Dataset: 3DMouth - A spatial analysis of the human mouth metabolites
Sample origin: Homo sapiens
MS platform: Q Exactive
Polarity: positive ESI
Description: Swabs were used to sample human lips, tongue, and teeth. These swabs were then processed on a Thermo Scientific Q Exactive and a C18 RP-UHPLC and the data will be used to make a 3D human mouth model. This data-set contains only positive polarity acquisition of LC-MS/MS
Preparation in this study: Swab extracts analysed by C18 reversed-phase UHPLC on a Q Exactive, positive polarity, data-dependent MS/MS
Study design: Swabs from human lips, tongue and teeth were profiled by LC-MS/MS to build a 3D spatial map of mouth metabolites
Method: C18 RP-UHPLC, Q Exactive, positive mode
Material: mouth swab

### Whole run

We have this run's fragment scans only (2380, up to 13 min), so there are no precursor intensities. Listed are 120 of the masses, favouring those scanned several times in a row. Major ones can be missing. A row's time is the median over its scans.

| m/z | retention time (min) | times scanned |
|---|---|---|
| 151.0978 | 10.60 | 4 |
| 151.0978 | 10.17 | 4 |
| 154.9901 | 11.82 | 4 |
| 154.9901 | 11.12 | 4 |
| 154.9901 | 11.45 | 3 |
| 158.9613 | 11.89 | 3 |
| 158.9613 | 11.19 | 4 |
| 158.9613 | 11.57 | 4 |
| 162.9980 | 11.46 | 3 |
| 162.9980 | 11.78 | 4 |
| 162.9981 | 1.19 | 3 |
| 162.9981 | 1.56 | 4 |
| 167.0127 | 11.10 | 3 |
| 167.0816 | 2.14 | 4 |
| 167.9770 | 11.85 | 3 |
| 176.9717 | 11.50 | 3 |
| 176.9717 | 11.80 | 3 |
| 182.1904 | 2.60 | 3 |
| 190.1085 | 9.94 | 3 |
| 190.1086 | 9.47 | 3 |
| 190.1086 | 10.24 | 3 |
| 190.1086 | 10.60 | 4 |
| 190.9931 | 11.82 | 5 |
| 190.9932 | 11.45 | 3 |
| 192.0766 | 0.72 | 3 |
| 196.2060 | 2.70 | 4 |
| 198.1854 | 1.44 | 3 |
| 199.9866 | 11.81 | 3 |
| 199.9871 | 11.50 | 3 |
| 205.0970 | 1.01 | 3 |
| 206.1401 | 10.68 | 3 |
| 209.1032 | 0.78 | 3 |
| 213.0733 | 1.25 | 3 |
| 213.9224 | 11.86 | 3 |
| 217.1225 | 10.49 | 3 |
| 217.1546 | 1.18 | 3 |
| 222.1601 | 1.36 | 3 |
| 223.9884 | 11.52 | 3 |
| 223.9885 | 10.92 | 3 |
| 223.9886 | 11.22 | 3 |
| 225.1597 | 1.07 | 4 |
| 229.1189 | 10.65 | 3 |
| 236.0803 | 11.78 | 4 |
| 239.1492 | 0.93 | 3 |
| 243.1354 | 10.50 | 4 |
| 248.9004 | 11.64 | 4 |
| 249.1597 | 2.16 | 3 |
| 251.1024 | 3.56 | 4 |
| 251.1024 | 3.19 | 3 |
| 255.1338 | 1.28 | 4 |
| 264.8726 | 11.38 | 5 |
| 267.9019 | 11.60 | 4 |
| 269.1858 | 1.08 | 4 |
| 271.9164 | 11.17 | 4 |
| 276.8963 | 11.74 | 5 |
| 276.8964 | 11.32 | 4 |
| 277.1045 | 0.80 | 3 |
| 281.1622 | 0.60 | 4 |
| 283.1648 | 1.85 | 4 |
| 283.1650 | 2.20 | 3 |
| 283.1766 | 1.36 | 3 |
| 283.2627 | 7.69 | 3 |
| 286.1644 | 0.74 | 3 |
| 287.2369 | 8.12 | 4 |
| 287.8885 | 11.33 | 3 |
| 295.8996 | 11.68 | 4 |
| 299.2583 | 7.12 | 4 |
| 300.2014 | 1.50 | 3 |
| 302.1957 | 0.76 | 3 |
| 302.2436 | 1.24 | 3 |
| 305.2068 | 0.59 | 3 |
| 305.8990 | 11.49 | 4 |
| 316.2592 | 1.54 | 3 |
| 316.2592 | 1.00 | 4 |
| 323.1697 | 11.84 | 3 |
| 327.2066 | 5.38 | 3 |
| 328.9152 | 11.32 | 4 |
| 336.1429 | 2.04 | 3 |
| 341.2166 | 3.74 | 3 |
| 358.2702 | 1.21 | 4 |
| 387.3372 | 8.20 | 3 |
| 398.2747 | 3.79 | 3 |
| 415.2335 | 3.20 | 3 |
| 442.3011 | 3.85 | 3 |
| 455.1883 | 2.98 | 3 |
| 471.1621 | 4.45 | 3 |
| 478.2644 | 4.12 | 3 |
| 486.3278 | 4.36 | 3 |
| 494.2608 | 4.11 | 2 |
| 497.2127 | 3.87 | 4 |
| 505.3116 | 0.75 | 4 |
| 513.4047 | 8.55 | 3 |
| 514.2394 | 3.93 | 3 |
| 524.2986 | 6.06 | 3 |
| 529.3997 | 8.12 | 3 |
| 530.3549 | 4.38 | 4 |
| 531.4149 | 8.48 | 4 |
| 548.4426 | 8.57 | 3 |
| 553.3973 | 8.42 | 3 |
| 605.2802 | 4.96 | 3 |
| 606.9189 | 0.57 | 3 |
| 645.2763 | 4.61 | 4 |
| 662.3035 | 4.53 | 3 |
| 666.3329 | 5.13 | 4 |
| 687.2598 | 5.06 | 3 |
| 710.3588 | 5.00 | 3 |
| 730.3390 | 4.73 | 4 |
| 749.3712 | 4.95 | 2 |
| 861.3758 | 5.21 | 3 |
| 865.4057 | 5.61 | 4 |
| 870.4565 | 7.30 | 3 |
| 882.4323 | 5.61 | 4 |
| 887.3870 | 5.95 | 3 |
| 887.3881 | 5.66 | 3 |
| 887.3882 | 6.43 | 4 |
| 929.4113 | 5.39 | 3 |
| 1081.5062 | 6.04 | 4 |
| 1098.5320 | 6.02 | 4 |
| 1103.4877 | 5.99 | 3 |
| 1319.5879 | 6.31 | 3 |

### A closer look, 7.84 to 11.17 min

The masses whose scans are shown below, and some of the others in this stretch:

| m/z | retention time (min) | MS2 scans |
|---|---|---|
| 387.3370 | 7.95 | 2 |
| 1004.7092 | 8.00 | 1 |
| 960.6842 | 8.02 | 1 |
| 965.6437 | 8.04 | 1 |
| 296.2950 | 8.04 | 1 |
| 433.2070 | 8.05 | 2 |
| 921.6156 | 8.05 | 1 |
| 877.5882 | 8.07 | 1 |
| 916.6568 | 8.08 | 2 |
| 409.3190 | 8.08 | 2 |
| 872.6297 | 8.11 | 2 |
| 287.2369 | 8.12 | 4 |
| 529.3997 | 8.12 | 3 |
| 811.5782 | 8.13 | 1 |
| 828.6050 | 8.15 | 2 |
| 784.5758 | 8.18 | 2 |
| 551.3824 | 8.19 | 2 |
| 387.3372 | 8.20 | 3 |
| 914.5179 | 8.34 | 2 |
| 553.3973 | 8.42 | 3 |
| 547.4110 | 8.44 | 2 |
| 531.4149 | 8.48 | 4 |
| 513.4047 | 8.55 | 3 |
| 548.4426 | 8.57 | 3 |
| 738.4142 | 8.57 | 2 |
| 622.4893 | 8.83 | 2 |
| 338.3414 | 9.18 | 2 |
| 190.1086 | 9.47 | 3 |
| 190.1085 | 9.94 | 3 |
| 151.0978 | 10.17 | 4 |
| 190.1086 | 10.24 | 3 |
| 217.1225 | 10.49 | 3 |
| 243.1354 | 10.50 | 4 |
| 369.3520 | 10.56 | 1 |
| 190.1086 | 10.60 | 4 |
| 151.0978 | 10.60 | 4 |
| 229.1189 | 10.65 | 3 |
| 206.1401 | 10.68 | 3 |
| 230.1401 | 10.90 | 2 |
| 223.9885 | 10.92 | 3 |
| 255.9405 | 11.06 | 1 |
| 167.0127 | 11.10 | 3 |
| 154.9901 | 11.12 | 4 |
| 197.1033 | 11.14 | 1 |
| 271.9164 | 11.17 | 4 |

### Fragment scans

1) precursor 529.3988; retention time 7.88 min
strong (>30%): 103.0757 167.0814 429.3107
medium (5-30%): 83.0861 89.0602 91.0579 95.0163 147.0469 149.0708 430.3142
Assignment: Small ions: 89.0602 C4H9O2+, 83.0861 C6H11+. No formula scored well. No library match.

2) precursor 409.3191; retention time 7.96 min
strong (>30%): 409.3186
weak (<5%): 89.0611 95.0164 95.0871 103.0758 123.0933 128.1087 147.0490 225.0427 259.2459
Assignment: The ion is C25H42N2NaO+. Another ion of the same compound would help confirm this.

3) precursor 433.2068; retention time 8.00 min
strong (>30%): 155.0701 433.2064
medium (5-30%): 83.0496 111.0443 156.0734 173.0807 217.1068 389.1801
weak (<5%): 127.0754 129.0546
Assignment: Tentatively 1,4,7,14,17,20-hexaoxacyclohexacosane-8,13,21,26-tetrone, O=C1CCCCC(=O)OCCOCCOC(=O)CCCCC(=O)OCCOCCO1 (C20H32O10, [M+H]+). Likely class: Carboxylic acids and derivatives.
Structure candidates for C20H32O10 [M+H]+, most likely first:
  0.67 1,4,7,14,17,20-hexaoxacyclohexacosane-8,13,21,26-tetrone, O=C1CCCCC(=O)OCCOCCOC(=O)CCCCC(=O)OCCOCCO1
  0.33 other
Fragment ions:
  433.2064 = precursor
  389.1801 = C18H29O9+ loss of C2H4O
  217.1068 = C10H17O5+
  173.0807 = C8H13O4+
  129.0546 = C6H9O3+
  127.0754 = C7H11O2+
  111.0443 = C6H7O2+
  83.0496 = C5H7O+

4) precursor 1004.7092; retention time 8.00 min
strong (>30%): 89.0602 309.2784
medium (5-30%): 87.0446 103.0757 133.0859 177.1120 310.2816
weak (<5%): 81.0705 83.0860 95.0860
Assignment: Small ions: 89.0602 C4H9O2+, 87.0446 C4H7O2+. No formula scored well. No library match.

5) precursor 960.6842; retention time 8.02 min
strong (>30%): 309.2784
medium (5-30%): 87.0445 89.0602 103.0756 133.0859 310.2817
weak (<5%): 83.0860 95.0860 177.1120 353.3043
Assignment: Small ions: 89.0602 C4H9O2+, 87.0445 C4H7O2+. No formula scored well. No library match.

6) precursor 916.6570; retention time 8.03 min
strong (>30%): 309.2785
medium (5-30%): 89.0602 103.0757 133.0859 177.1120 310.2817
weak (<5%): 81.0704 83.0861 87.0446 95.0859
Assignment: Likely CCCCCCCCC=CCCCCCCCC(=O)OCCOCCOCCOCCOCCOCCOCCOCCOCCOCCOCCOCCOCCOCCO or a close isomer (C46H90O16, [M+NH4]+).
Fragment ions:
  309.2785 = C20H37O2+
  177.1120 = C8H17O4+
  133.0859 = C6H13O3+
  103.0757 = C5H11O2+
  89.0602 = C4H9O2+
  87.0446 = C4H7O2+

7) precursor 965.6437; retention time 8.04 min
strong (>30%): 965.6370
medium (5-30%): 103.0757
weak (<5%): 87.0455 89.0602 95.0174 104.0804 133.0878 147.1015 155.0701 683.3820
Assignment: Small ions: 89.0602 C4H9O2+, 87.0455 C4H7O2+. No formula scored well. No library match.

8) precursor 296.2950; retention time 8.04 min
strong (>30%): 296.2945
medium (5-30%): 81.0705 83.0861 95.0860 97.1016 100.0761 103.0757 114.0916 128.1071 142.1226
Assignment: Likely formula C19H37NO ([M+H]+, ion C19H38NO+).
Fragment ions:
  296.2945 = precursor
  142.1226 = C8H16NO+ loss of C11H22
  128.1071 = C7H14NO+ loss of C12H24
  114.0916 = C6H12NO+ loss of C13H26
  100.0761 = C5H10NO+ loss of C14H28
  97.1016 = C7H13+ loss of C12H25NO
  95.0860 = C7H11+
  83.0861 = C6H11+
  81.0705 = C6H9+

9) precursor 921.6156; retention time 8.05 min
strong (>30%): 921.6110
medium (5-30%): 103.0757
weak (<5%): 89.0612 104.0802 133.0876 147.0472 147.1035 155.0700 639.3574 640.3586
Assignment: Appears at about the same time as scan 6, and together they fit one molecule, C46H90O16, as [M+NH4]+ there and [M+Na]+ here. Tentatively CCCCCCCCC=CCCCCCCCC(=O)OCCOCCOCCOCCOCCOCCOCCOCCOCCOCCOCCOCCOCCOCCO or a related isomer (C46H90O16, [M+Na]+). Another ion of the same compound would help confirm this.
Fragment ions:
  921.6110 = precursor
  103.0757 = C5H11O2+
  89.0612 = C4H9O2+

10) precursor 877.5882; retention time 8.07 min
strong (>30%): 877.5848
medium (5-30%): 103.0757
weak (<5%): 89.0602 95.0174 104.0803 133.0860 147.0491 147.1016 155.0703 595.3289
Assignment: Likely formula C44H86O15 ([M+Na]+, ion C44H86NaO15+). Another ion of the same compound would help confirm this.
Fragment ions:
  877.5848 = precursor
  595.3289 = C26H52NaO13+
  147.1016 = C7H15O3+
  133.0860 = C6H13O3+
  103.0757 = C5H11O2+
  89.0602 = C4H9O2+

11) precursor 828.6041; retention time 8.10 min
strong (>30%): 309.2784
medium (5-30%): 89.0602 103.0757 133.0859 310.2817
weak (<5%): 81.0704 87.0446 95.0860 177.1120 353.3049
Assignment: Tentatively CCCCCCCCC=CCCCCCCCC(=O)OCCOCCOCCOCCOCCOCCOCCOCCOCCOCCOCCOCCO or a related isomer (C42H82O14, [M+NH4]+).
Fragment ions:
  309.2784 = C20H37O2+
  177.1120 = C8H17O4+
  133.0859 = C6H13O3+
  103.0757 = C5H11O2+
  89.0602 = C4H9O2+

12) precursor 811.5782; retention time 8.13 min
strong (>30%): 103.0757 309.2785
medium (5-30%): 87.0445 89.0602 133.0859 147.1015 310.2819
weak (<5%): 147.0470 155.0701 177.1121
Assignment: Comes out with scan 11, and together they fit one molecule, C42H82O14, as [M+NH4]+ there and [M+H]+ here. Tentatively CCCCCCCCC=CCCCCCCCC(=O)OCCOCCOCCOCCOCCOCCOCCOCCOCCOCCOCCOCCO or a related isomer (C42H82O14, [M+H]+).
Fragment ions:
  309.2785 = C20H37O2+
  147.1015 = C7H15O3+
  133.0859 = C6H13O3+
  103.0757 = C5H11O2+
  89.0602 = C4H9O2+
  87.0445 = C4H7O2+

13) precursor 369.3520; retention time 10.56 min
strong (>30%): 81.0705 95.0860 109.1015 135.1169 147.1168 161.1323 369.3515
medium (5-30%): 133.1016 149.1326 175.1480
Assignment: The ion is C27H45+.
Fragment ions:
  369.3515 = precursor
  175.1480 = C13H19+ loss of C14H26
  161.1323 = C12H17+
  149.1326 = C11H17+
  147.1168 = C11H15+
  135.1169 = C10H15+
  133.1016 = C10H13+
  109.1015 = C8H13+
  95.0860 = C7H11+
  81.0705 = C6H9+

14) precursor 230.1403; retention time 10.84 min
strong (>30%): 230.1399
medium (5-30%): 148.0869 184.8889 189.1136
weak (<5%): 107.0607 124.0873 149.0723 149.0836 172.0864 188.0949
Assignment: The ion is C12H16N5+.
Fragment ions:
  230.1399 = precursor
  189.1136 = C10H13N4+ loss of C2H3N
  188.0949 = C9H10N5+ loss of C3H6
  172.0864 = C10H10N3+ loss of C2H6N2
  149.0836 = C7H9N4+ loss of C5H7N
  148.0869 = C8H10N3+ loss of C4H6N2
  124.0873 = C6H10N3+ loss of C6H6N2
  107.0607 = C6H7N2+ loss of C6H9N3

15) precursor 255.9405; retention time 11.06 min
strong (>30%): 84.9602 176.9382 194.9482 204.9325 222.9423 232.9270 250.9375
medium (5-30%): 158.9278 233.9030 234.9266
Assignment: Likely inorganic or metal-containing ion.

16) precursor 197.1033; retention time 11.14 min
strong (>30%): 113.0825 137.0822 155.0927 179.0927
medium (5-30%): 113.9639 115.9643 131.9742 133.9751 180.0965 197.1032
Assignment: Likely formula C8H12N4O2 ([M+H]+, ion C8H13N4O2+).
Fragment ions:
  197.1032 = precursor
  179.0927 = C8H11N4O+ loss of H2O
  155.0927 = C6H11N4O+ loss of C2H2O
  137.0822 = C6H9N4+ loss of C2H4O2
  113.0825 = C4H9N4+ loss of C4H4O2

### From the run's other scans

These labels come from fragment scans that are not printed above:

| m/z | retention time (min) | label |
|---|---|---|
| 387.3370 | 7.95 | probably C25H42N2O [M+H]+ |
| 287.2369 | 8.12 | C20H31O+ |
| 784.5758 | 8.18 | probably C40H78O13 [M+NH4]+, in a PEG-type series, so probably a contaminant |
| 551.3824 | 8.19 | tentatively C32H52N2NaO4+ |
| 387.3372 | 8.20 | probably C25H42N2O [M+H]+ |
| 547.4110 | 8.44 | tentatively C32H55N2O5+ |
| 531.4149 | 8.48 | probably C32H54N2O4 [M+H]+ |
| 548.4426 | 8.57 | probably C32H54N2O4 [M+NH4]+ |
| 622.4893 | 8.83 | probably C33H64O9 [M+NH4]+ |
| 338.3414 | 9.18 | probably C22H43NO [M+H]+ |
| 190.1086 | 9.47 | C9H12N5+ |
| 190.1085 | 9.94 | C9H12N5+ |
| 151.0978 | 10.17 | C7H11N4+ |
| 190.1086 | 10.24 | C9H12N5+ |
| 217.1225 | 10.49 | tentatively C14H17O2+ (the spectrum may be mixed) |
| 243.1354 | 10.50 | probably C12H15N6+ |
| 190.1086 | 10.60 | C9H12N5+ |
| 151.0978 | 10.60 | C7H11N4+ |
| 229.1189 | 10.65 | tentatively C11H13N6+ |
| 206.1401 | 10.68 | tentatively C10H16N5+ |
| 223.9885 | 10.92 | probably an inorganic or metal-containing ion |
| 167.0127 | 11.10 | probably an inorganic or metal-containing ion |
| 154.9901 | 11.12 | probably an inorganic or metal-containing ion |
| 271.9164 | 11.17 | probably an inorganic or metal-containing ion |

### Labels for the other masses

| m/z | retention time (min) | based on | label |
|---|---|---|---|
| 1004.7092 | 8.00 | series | probably an ethoxylated polymer, in a series 44.026 Da apart in neutral mass |
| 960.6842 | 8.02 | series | probably an ethoxylated polymer, in a series 44.026 Da apart in neutral mass |
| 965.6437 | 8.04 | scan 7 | unassigned |
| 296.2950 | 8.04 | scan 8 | probably C19H37NO [M+H]+ |
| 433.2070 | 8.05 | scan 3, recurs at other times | tentatively 1,4,7,14,17,20-hexaoxacyclohexacosane-8,13,21,26-tetrone, C20H32O10 [M+H]+, usually a lab contaminant (perhaps background, or a peak's tail) |
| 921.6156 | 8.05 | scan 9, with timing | probably [M+Na]+ of the molecule that gives 916.6568 (C46H90O16), usually a lab contaminant |
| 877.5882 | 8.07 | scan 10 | probably C44H86O15 [M+Na]+ |
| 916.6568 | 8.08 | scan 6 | likely CCCCCCCCC=CCCCCCCCC(=O)OCCOCCOCCOCCOCCOCCOCCOCCOCCOCCOCCOCCOCCOCCO or an isomer, C46H90O16 [M+NH4]+, usually a lab contaminant |
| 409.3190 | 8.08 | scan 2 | probably C25H42N2NaO+ |
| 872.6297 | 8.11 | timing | probably [M+NH4]+ of the molecule that gives 877.5882 (C44H86O15) |
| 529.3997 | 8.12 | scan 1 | unassigned |
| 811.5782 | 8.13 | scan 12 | tentatively CCCCCCCCC=CCCCCCCCC(=O)OCCOCCOCCOCCOCCOCCOCCOCCOCCOCCOCCOCCO or an isomer, C42H82O14 [M+H]+, usually a lab contaminant |
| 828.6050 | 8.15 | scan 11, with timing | probably [M+NH4]+ of the molecule that gives 811.5782 (C42H82O14), usually a lab contaminant |
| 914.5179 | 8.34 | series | probably an ethoxylated polymer, in a series 44.026 Da apart in neutral mass |
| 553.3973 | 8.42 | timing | probably [M+Na]+ of the molecule that gives 531.4149 (C32H54N2O4) |
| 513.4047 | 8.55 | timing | probably [M+H-H2O]+ of the molecule that gives 531.4149 (C32H54N2O4) |
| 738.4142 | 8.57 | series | probably an ethoxylated polymer, in a series 44.026 Da apart in neutral mass |
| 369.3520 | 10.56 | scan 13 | C27H45+ |
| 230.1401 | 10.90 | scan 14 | C12H16N5+ |
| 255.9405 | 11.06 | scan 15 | probably an inorganic or metal-containing ion |
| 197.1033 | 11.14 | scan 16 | probably C8H12N4O2 [M+H]+ |

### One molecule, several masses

- At 8.07 min, 2 masses probably come from one molecule, C44H86O15: 877.5882 [M+Na]+ and 872.6297 [M+NH4]+.
- At 8.08 min, 2 masses probably come from one molecule, likely CCCCCCCCC=CCCCCCCCC(=O)OCCOCCOCCOCCOCCOCCOCCOCCOCCOCCOCCOCCOCCOCCO or an isomer (C46H90O16), usually a lab contaminant: 916.6568 [M+NH4]+ and 921.6156 [M+Na]+.
- At 8.13 min, 2 masses probably come from one molecule, tentatively CCCCCCCCC=CCCCCCCCC(=O)OCCOCCOCCOCCOCCOCCOCCOCCOCCOCCOCCOCCO or an isomer (C42H82O14), usually a lab contaminant: 811.5782 [M+H]+ and 828.6050 [M+NH4]+.
- At 8.48 min, 3 masses probably come from one molecule, C32H54N2O4: 531.4149 [M+H]+, 553.3973 [M+Na]+ and 513.4047 [M+H-H2O]+.